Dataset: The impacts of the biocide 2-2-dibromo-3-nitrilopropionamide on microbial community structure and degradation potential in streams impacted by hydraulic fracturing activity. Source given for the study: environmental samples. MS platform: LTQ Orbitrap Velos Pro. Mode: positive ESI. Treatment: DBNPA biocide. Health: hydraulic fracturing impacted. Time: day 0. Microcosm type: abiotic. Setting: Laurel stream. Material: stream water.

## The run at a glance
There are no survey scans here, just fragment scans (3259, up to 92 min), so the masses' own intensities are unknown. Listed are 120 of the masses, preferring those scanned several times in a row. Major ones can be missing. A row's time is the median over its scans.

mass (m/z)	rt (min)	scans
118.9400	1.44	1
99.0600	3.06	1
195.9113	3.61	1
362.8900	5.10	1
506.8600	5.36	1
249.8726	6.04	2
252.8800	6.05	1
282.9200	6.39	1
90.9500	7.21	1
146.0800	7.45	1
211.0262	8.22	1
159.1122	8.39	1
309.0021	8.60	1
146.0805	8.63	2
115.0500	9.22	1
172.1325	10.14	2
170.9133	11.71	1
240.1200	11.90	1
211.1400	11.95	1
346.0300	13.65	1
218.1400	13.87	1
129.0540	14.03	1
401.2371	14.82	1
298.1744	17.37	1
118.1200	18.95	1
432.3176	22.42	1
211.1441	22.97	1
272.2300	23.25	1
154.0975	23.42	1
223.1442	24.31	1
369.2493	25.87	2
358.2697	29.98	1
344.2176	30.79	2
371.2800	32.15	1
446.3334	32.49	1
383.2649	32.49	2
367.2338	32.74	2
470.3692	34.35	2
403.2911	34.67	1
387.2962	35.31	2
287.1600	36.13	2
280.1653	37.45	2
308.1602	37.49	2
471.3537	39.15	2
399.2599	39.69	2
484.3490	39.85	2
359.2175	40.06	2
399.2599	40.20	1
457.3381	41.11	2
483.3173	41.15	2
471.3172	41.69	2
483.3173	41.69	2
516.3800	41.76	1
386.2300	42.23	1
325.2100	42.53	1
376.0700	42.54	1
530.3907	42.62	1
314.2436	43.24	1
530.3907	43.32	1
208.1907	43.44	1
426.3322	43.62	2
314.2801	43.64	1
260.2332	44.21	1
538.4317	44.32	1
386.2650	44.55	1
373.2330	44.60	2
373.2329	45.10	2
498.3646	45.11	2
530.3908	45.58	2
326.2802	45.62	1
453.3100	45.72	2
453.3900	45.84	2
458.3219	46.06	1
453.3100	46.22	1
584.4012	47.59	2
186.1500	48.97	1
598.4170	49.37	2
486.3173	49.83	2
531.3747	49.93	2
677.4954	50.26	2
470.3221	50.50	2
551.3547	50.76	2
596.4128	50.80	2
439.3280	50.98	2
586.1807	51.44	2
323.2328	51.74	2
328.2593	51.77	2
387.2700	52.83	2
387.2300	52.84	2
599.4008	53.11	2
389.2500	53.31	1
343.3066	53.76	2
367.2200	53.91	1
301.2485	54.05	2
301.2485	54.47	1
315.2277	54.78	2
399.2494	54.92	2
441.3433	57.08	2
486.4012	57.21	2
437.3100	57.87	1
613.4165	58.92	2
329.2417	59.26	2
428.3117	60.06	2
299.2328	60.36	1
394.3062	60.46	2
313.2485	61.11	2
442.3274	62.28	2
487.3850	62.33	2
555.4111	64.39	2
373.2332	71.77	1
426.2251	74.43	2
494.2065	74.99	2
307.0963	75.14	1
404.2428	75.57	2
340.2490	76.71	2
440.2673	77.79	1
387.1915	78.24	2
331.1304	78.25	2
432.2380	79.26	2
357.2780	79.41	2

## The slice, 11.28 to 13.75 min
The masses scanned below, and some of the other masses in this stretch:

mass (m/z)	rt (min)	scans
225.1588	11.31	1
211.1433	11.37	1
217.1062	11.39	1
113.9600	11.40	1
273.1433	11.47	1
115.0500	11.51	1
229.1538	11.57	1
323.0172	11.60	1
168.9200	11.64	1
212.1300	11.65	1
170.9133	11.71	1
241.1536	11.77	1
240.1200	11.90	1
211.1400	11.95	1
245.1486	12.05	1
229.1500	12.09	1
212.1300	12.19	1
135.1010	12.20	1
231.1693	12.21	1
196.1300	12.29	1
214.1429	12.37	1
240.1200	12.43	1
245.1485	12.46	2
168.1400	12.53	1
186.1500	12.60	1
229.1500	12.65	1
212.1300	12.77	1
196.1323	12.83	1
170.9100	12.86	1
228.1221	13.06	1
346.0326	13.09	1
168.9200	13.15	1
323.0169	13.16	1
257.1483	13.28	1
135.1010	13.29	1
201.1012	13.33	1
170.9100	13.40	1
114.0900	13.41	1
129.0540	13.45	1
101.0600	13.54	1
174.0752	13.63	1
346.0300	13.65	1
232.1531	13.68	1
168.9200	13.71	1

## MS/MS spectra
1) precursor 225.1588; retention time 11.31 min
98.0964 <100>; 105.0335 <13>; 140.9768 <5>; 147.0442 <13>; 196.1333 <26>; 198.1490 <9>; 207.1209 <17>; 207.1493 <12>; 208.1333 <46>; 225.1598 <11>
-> Ion formula C12H21N2O2+; adduct and structure open.
Fragment ions:
  m/z 98.0964 C6H12N+ (loss of C6H9NO2)
  m/z 105.0335 C7H5O+
  m/z 196.1333 C11H18NO2+ (loss of CH3N)
  m/z 198.1490 C11H20NO2+ (loss of HCN)
  m/z 207.1493 C12H19N2O+ (loss of H2O)
  m/z 208.1333 C12H18NO2+ (loss of NH3)
  m/z 225.1598 C12H21N2O2+ precursor

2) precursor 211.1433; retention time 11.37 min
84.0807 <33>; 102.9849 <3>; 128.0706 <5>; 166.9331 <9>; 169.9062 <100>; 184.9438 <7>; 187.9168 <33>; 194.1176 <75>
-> Tentative composition C11H19N2O2+. Some main peaks are unassigned, so the spectrum may be mixed.

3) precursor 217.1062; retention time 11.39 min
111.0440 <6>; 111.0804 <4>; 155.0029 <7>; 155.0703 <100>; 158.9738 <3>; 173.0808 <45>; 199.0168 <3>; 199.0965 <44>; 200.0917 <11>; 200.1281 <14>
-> Tentative composition C10H17O5+. This spectrum alone may not be enough to confirm it.
Fragment ions:
  m/z 111.0440 C6H7O2+ (loss of C4H10O3)
  m/z 155.0703 C8H11O3+ (loss of C2H6O2)
  m/z 173.0808 C8H13O4+ (loss of C2H4O)
  m/z 199.0965 C10H15O4+ (loss of H2O)
Ranked candidates:
  bis(2-hydroxyethyl) hexanedioate, O=C(CCCCC(=O)OCCO)OCCO as [M+H-H2O]+ 0.09
  Lactone G (AA-DEG), O=C1CCCCC(=O)OCCOCCO1 as [M+H]+ 0.09
  6-[2-(2-hydroxyethoxy)ethoxy]-6-oxohexanoic acid, O=C(O)CCCCC(=O)OCCOCCO as [M+H-H2O]+ 0.06
  not listed 0.76

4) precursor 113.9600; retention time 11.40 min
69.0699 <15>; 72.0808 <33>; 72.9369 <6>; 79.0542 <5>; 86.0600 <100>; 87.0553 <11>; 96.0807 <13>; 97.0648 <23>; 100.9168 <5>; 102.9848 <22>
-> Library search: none. No confident formula.

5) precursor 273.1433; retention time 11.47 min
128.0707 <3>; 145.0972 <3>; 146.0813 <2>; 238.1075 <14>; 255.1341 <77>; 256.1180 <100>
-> Ion C12H21N2O5+, likely [M+H]+ of C12H20N2O5; structure open.
Fragment ions:
  m/z 238.1075 C12H16NO4+ (loss of H2O + NH3)
  m/z 255.1341 C12H19N2O4+ (loss of H2O)
  m/z 256.1180 C12H18NO5+ (loss of NH3)

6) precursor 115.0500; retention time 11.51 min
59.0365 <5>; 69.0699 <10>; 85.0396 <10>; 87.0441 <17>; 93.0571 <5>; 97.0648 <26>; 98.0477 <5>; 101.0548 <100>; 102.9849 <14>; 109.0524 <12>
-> Ion C4H7N2O2+, likely [M+H]+ of C4H6N2O2; structure open. Some main peaks are unassigned, so the spectrum may be mixed.

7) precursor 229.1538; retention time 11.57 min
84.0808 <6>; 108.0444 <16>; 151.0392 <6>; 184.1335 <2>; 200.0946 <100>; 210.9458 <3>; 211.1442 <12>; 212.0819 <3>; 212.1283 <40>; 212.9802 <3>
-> Ion C11H21N2O3+, likely [M+H]+ of C11H20N2O3; structure open. Some main peaks are unassigned, so the spectrum may be mixed.

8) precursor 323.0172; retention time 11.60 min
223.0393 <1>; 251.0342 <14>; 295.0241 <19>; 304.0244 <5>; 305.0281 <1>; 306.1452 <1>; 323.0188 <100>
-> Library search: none. Formula candidates: C9H11N2O9S+ 0.11. Neutral losses: CO to 295.0241.

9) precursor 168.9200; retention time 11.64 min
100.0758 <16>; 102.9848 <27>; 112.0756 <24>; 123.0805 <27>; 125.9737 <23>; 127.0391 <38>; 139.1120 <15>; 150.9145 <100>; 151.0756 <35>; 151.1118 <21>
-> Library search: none. No confident formula.

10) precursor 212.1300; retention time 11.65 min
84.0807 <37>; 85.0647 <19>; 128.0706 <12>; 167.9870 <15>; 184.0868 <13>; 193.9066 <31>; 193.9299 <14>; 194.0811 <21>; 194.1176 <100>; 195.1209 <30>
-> Ion C11H18NO3+, likely [M+H]+ of C11H17NO3; structure open.
Fragment ions:
  m/z 84.0807 C5H10N+ (loss of C6H8O3)
  m/z 85.0647 C5H9O+ (loss of C6H9NO2)
  m/z 128.0706 C6H10NO2+ (loss of C5H8O)
  m/z 194.1176 C11H16NO2+ (loss of H2O)

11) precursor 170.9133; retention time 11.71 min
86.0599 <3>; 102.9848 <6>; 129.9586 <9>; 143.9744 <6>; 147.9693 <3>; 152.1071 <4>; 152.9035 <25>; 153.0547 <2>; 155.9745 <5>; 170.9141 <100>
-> Reads as inorganic or metal-containing ion.

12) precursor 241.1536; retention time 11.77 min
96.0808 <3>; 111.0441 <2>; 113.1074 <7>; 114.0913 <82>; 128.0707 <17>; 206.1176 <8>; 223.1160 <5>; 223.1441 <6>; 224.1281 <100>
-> Ion formula C12H21N2O3+; adduct and structure open.
Fragment ions:
  m/z 113.1074 C6H13N2+ (loss of C6H8O3)
  m/z 114.0913 C6H12NO+ (loss of C6H9NO2)
  m/z 128.0707 C6H10NO2+ (loss of C6H11NO)
  m/z 206.1176 C12H16NO2+ (loss of H2O + NH3)
  m/z 223.1441 C12H19N2O2+ (loss of H2O)
  m/z 224.1281 C12H18NO3+ (loss of NH3)

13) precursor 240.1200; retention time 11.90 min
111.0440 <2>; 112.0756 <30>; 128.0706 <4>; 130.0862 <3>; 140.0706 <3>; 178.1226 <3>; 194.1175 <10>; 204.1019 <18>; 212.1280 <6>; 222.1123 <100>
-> Ion C12H18NO4+, likely [M+H]+ of C12H17NO4; structure open.
Fragment ions:
  m/z 112.0756 C6H10NO+ (loss of C6H8O3)
  m/z 194.1175 C11H16NO2+ (loss of CH2O2)
  m/z 204.1019 C12H14NO2+ (loss of 2 H2O)
  m/z 212.1280 C11H18NO3+ (loss of CO)
  m/z 222.1123 C12H16NO3+ (loss of H2O)

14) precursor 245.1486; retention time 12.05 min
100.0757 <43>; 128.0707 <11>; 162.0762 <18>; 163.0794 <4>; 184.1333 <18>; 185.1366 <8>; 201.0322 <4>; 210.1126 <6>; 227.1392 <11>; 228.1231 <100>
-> Ion formula C11H21N2O4+; adduct and structure open.
Fragment ions:
  m/z 100.0757 C5H10NO+ (loss of C6H11NO3)
  m/z 128.0707 C6H10NO2+ (loss of C5H11NO2)
  m/z 162.0762 C6H12NO4+ (loss of C5H9N)
  m/z 184.1333 C10H18NO2+ (loss of CH3NO2)
  m/z 210.1126 C11H16NO3+ (loss of H2O + NH3)
  m/z 227.1392 C11H19N2O3+ (loss of H2O)
  m/z 228.1231 C11H18NO4+ (loss of NH3)

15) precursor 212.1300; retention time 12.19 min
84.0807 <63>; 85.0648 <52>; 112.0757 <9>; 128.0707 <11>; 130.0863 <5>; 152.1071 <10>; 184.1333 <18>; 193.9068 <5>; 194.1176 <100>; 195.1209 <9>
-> Ion C11H18NO3+, likely [M+H]+ of C11H17NO3; structure open.
Fragment ions:
  m/z 84.0807 C5H10N+ (loss of C6H8O3)
  m/z 85.0648 C5H9O+ (loss of C6H9NO2)
  m/z 112.0757 C6H10NO+ (loss of C5H8O2)
  m/z 128.0707 C6H10NO2+ (loss of C5H8O)
  m/z 130.0863 C6H12NO2+ (loss of C5H6O)
  m/z 152.1071 C9H14NO+ (loss of C2H4O2)
  m/z 184.1333 C10H18NO2+ (loss of CO)
  m/z 194.1176 C11H16NO2+ (loss of H2O)

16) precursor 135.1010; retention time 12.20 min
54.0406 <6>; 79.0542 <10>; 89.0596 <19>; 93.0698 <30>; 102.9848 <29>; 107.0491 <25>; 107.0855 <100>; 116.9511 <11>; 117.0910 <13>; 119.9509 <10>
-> Tentative composition C6H15O3+. This spectrum alone may not be enough to confirm it. Some main peaks are unassigned, so the spectrum may be mixed.

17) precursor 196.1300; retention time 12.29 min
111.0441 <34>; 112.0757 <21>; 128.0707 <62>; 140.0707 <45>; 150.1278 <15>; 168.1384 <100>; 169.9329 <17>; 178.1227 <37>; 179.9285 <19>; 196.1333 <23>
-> Ion formula C11H18NO2+; adduct and structure open.
Fragment ions:
  m/z 111.0441 C6H7O2+ (loss of C5H11N)
  m/z 112.0757 C6H10NO+ (loss of C5H8O)
  m/z 128.0707 C6H10NO2+ (loss of C5H8)
  m/z 140.0707 C7H10NO2+ (loss of C4H8)
  m/z 150.1278 C10H16N+ (loss of CH2O2)
  m/z 168.1384 C10H18NO+ (loss of CO)
  m/z 178.1227 C11H16NO+ (loss of H2O)
  m/z 196.1333 C11H18NO2+ precursor

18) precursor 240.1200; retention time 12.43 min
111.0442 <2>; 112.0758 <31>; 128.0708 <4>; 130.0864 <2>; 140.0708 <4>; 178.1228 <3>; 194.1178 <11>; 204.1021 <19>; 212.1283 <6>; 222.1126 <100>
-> Ion C12H18NO4+, likely [M+H]+ of C12H17NO4; structure open.
Fragment ions:
  m/z 112.0758 C6H10NO+ (loss of C6H8O3)
  m/z 194.1178 C11H16NO2+ (loss of CH2O2)
  m/z 204.1021 C12H14NO2+ (loss of 2 H2O)
  m/z 212.1283 C11H18NO3+ (loss of CO)
  m/z 222.1126 C12H16NO3+ (loss of H2O)

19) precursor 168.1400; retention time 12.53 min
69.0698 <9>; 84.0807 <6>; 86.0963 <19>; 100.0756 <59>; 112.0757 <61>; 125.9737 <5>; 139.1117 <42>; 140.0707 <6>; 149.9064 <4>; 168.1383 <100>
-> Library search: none. No confident formula. By mass alone: 86.0963 C5H12N+, 84.0807 C5H10N+, 69.0698 C5H9+. Commonly read as 86.0963 (leucine or isoleucine immonium), though other structures fit.

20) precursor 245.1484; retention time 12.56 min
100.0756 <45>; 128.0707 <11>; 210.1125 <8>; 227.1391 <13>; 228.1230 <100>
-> Ion formula C11H21N2O4+; adduct and structure open.
Fragment ions:
  m/z 100.0756 C5H10NO+ (loss of C6H11NO3)
  m/z 128.0707 C6H10NO2+ (loss of C5H11NO2)
  m/z 210.1125 C11H16NO3+ (loss of H2O + NH3)
  m/z 227.1391 C11H19N2O3+ (loss of H2O)
  m/z 228.1230 C11H18NO4+ (loss of NH3)

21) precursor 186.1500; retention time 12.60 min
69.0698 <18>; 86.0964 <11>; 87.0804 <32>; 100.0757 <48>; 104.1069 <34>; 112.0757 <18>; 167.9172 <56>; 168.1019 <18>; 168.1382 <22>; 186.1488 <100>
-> Tentative composition C10H20NO2+. This spectrum alone may not be enough to confirm it.
Fragment ions:
  m/z 69.0698 C5H9+ (loss of C5H11NO2)
  m/z 86.0964 C5H12N+ (loss of C5H8O2)
  m/z 87.0804 C5H11O+ (loss of C5H9NO)
  m/z 100.0757 C5H10NO+ (loss of C5H10O)
  m/z 104.1069 C5H14NO+ (loss of C5H6O)
  m/z 112.0757 C6H10NO+ (loss of C4H10O)
  m/z 168.1382 C10H18NO+ (loss of H2O)
  m/z 186.1488 C10H20NO2+ precursor

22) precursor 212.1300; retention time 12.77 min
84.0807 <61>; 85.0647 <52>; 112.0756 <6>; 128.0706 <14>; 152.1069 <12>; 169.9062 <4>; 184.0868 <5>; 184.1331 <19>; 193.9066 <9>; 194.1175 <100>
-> Ion C11H18NO3+, likely [M+H]+ of C11H17NO3; structure open.
Fragment ions:
  m/z 84.0807 C5H10N+ (loss of C6H8O3)
  m/z 85.0647 C5H9O+ (loss of C6H9NO2)
  m/z 112.0756 C6H10NO+ (loss of C5H8O2)
  m/z 128.0706 C6H10NO2+ (loss of C5H8O)
  m/z 152.1069 C9H14NO+ (loss of C2H4O2)
  m/z 184.1331 C10H18NO2+ (loss of CO)
  m/z 194.1175 C11H16NO2+ (loss of H2O)

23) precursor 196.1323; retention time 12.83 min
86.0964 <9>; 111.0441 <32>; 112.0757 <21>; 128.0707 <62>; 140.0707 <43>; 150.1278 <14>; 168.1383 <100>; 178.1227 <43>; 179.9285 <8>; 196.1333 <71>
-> Ion formula C11H18NO2+; adduct and structure open.
Fragment ions:
  m/z 86.0964 C5H12N+ (loss of C6H6O2)
  m/z 111.0441 C6H7O2+ (loss of C5H11N)
  m/z 112.0757 C6H10NO+ (loss of C5H8O)
  m/z 128.0707 C6H10NO2+ (loss of C5H8)
  m/z 140.0707 C7H10NO2+ (loss of C4H8)
  m/z 150.1278 C10H16N+ (loss of CH2O2)
  m/z 168.1383 C10H18NO+ (loss of CO)
  m/z 178.1227 C11H16NO+ (loss of H2O)
  m/z 196.1333 C11H18NO2+ precursor

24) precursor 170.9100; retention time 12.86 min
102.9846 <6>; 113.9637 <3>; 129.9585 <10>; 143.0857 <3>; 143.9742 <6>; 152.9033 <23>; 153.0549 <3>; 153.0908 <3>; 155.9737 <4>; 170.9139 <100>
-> Reads as inorganic or metal-containing ion.

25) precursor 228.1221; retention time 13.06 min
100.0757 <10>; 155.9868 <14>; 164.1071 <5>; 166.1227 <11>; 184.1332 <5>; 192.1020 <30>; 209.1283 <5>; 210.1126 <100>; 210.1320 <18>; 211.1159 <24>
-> Ion C11H18NO4+, likely [M+H]+ of C11H17NO4; structure open.
Fragment ions:
  m/z 100.0757 C5H10NO+ (loss of C6H8O3)
  m/z 164.1071 C10H14NO+ (loss of CH2O2 + H2O)
  m/z 166.1227 C10H16NO+ (loss of CH2O3)
  m/z 184.1332 C10H18NO2+ (loss of CO2)
  m/z 192.1020 C11H14NO2+ (loss of 2 H2O)
  m/z 210.1126 C11H16NO3+ (loss of H2O)

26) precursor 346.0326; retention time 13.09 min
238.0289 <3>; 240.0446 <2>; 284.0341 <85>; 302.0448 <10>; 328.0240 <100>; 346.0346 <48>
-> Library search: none. Formula candidates: C11H12N3O8S+ 0.26. Neutral losses: H2O to 328.0240.

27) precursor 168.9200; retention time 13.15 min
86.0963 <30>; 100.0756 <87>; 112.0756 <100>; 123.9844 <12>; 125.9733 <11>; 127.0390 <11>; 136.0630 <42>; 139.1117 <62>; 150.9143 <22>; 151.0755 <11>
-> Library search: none. No confident formula.

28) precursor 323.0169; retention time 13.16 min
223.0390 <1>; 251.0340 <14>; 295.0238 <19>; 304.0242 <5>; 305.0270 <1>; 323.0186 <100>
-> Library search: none. Formula candidates: C9H11N2O9S+ 0.11. Neutral losses: CO to 295.0238.

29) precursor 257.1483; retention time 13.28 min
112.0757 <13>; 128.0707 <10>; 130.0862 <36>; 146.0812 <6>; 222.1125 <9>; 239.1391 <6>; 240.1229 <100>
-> Ion formula C12H21N2O4+; adduct and structure open.
Fragment ions:
  m/z 112.0757 C6H10NO+ (loss of C6H11NO3)
  m/z 128.0707 C6H10NO2+ (loss of C6H11NO2)
  m/z 130.0862 C6H12NO2+ (loss of C6H9NO2)
  m/z 146.0812 C6H12NO3+ (loss of C6H9NO)
  m/z 222.1125 C12H16NO3+ (loss of H2O + NH3)
  m/z 239.1391 C12H19N2O3+ (loss of H2O)
  m/z 240.1229 C12H18NO4+ (loss of NH3)

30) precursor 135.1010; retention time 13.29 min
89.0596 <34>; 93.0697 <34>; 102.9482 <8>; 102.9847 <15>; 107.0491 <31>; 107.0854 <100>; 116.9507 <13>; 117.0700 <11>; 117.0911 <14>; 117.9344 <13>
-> Tentative composition C6H15O3+. This spectrum alone may not be enough to confirm it. Some main peaks are unassigned, so the spectrum may be mixed.

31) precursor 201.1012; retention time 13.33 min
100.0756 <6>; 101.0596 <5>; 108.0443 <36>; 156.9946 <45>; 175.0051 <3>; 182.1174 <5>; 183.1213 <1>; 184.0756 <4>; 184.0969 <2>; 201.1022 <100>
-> Ion formula C12H13N2O+; adduct and structure open.

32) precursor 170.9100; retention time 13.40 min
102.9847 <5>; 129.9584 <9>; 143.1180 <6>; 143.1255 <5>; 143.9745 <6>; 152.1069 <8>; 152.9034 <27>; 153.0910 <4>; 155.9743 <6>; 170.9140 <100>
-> Reads as inorganic or metal-containing ion.

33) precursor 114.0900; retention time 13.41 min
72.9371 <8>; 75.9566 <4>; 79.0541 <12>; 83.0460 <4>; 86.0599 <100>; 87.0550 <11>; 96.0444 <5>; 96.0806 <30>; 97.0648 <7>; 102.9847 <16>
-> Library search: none. No confident formula. Neutral losses: H2O to 96.0806, C2H4 to 86.0599, H2O + NH3 to 79.0541. By mass alone: 96.0806 C6H10N+, 86.0599 C4H8NO+.

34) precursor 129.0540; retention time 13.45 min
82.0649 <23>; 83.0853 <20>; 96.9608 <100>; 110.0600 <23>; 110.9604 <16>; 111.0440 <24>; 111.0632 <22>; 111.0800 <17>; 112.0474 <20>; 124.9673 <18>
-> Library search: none. No confident formula. Neutral losses: H2O to 111.0440.

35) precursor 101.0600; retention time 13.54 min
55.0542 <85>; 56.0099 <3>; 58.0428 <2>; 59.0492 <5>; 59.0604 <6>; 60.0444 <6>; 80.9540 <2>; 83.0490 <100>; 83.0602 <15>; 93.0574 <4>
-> Ion C5H9O2+, likely [M+H]+ of C5H8O2; structure open. Class: Lactones.
Fragment ions:
  m/z 55.0542 C4H7+ (loss of CH2O2)
  m/z 59.0492 C3H7O+ (loss of C2H2O)
  m/z 83.0490 C5H7O+ (loss of H2O)
Ranked candidates for C5H8O2 [M+H]+:
  Gamma-Valerolactone, CC1CCC(=O)O1 0.14
  4-ethyloxetan-2-one, CCC1CC(=O)O1 0.04
  5-valerolactone, O=C1CCCCO1 0.04
  pent-2-enoic acid, CCC=CC(=O)O 0.04
  not listed 0.74

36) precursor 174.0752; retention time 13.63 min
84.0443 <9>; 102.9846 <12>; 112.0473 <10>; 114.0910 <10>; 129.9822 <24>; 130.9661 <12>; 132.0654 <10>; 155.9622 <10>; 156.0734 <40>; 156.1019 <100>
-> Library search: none. No confident formula. Neutral losses: C2H2O to 132.0654. By mass alone: 132.0654 C5H10NO3+, 84.0443 C4H6NO+.

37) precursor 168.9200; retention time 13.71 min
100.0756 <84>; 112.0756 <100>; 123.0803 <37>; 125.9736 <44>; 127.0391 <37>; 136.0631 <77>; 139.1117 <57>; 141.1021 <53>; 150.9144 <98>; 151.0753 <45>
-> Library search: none. No confident formula.

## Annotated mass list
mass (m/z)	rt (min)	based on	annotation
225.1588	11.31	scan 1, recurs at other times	C12H21N2O2+ (perhaps background, or a peak's tail)
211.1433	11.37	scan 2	tentatively C11H19N2O2+ (the spectrum may be mixed)
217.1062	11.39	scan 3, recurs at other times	tentatively C10H17O5+ (perhaps background, or a peak's tail)
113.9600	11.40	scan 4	unknown
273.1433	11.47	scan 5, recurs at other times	probably C12H20N2O5 [M+H]+ (perhaps background, or a peak's tail)
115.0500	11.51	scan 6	probably C4H6N2O2 [M+H]+ (the spectrum may be mixed)
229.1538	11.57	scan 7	probably C11H20N2O3 [M+H]+ (the spectrum may be mixed)
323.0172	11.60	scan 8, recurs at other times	unknown (perhaps background, or a peak's tail)
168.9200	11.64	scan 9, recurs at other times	unknown (perhaps background, or a peak's tail)
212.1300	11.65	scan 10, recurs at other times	probably C11H17NO3 [M+H]+ (perhaps background, or a peak's tail)
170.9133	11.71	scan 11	probably an inorganic or metal-containing ion
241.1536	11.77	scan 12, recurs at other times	C12H21N2O3+ (perhaps background, or a peak's tail)
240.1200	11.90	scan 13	probably C12H17NO4 [M+H]+
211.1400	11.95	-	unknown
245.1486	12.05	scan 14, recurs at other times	C11H21N2O4+ (perhaps background, or a peak's tail)
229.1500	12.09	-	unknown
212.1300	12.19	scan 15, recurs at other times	probably C11H17NO3 [M+H]+ (perhaps background, or a peak's tail)
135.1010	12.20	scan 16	tentatively C6H15O3+ (the spectrum may be mixed)
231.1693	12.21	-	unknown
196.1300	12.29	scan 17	C11H18NO2+
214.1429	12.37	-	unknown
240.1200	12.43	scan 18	probably C12H17NO4 [M+H]+
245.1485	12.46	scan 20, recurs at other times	C11H21N2O4+ (perhaps background, or a peak's tail)
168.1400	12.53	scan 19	unknown
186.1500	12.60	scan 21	tentatively C10H20NO2+
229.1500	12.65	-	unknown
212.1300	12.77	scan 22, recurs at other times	probably C11H17NO3 [M+H]+ (perhaps background, or a peak's tail)
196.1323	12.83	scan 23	C11H18NO2+
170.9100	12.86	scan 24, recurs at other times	probably an inorganic or metal-containing ion (perhaps background, or a peak's tail)
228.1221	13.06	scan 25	probably C11H17NO4 [M+H]+
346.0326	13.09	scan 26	unknown
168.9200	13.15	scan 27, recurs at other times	unknown (perhaps background, or a peak's tail)
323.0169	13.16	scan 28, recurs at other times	unknown (perhaps background, or a peak's tail)
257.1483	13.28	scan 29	C12H21N2O4+
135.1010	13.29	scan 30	tentatively C6H15O3+ (the spectrum may be mixed)
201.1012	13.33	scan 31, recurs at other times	probably C12H13N2O+ (perhaps background, or a peak's tail)
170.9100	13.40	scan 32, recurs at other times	probably an inorganic or metal-containing ion (perhaps background, or a peak's tail)
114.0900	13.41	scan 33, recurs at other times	unknown (perhaps background, or a peak's tail)
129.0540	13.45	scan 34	unknown
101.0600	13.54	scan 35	probably C5H8O2 [M+H]+
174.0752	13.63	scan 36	unknown
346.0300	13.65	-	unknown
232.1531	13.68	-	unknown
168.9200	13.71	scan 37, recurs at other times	unknown (perhaps background, or a peak's tail)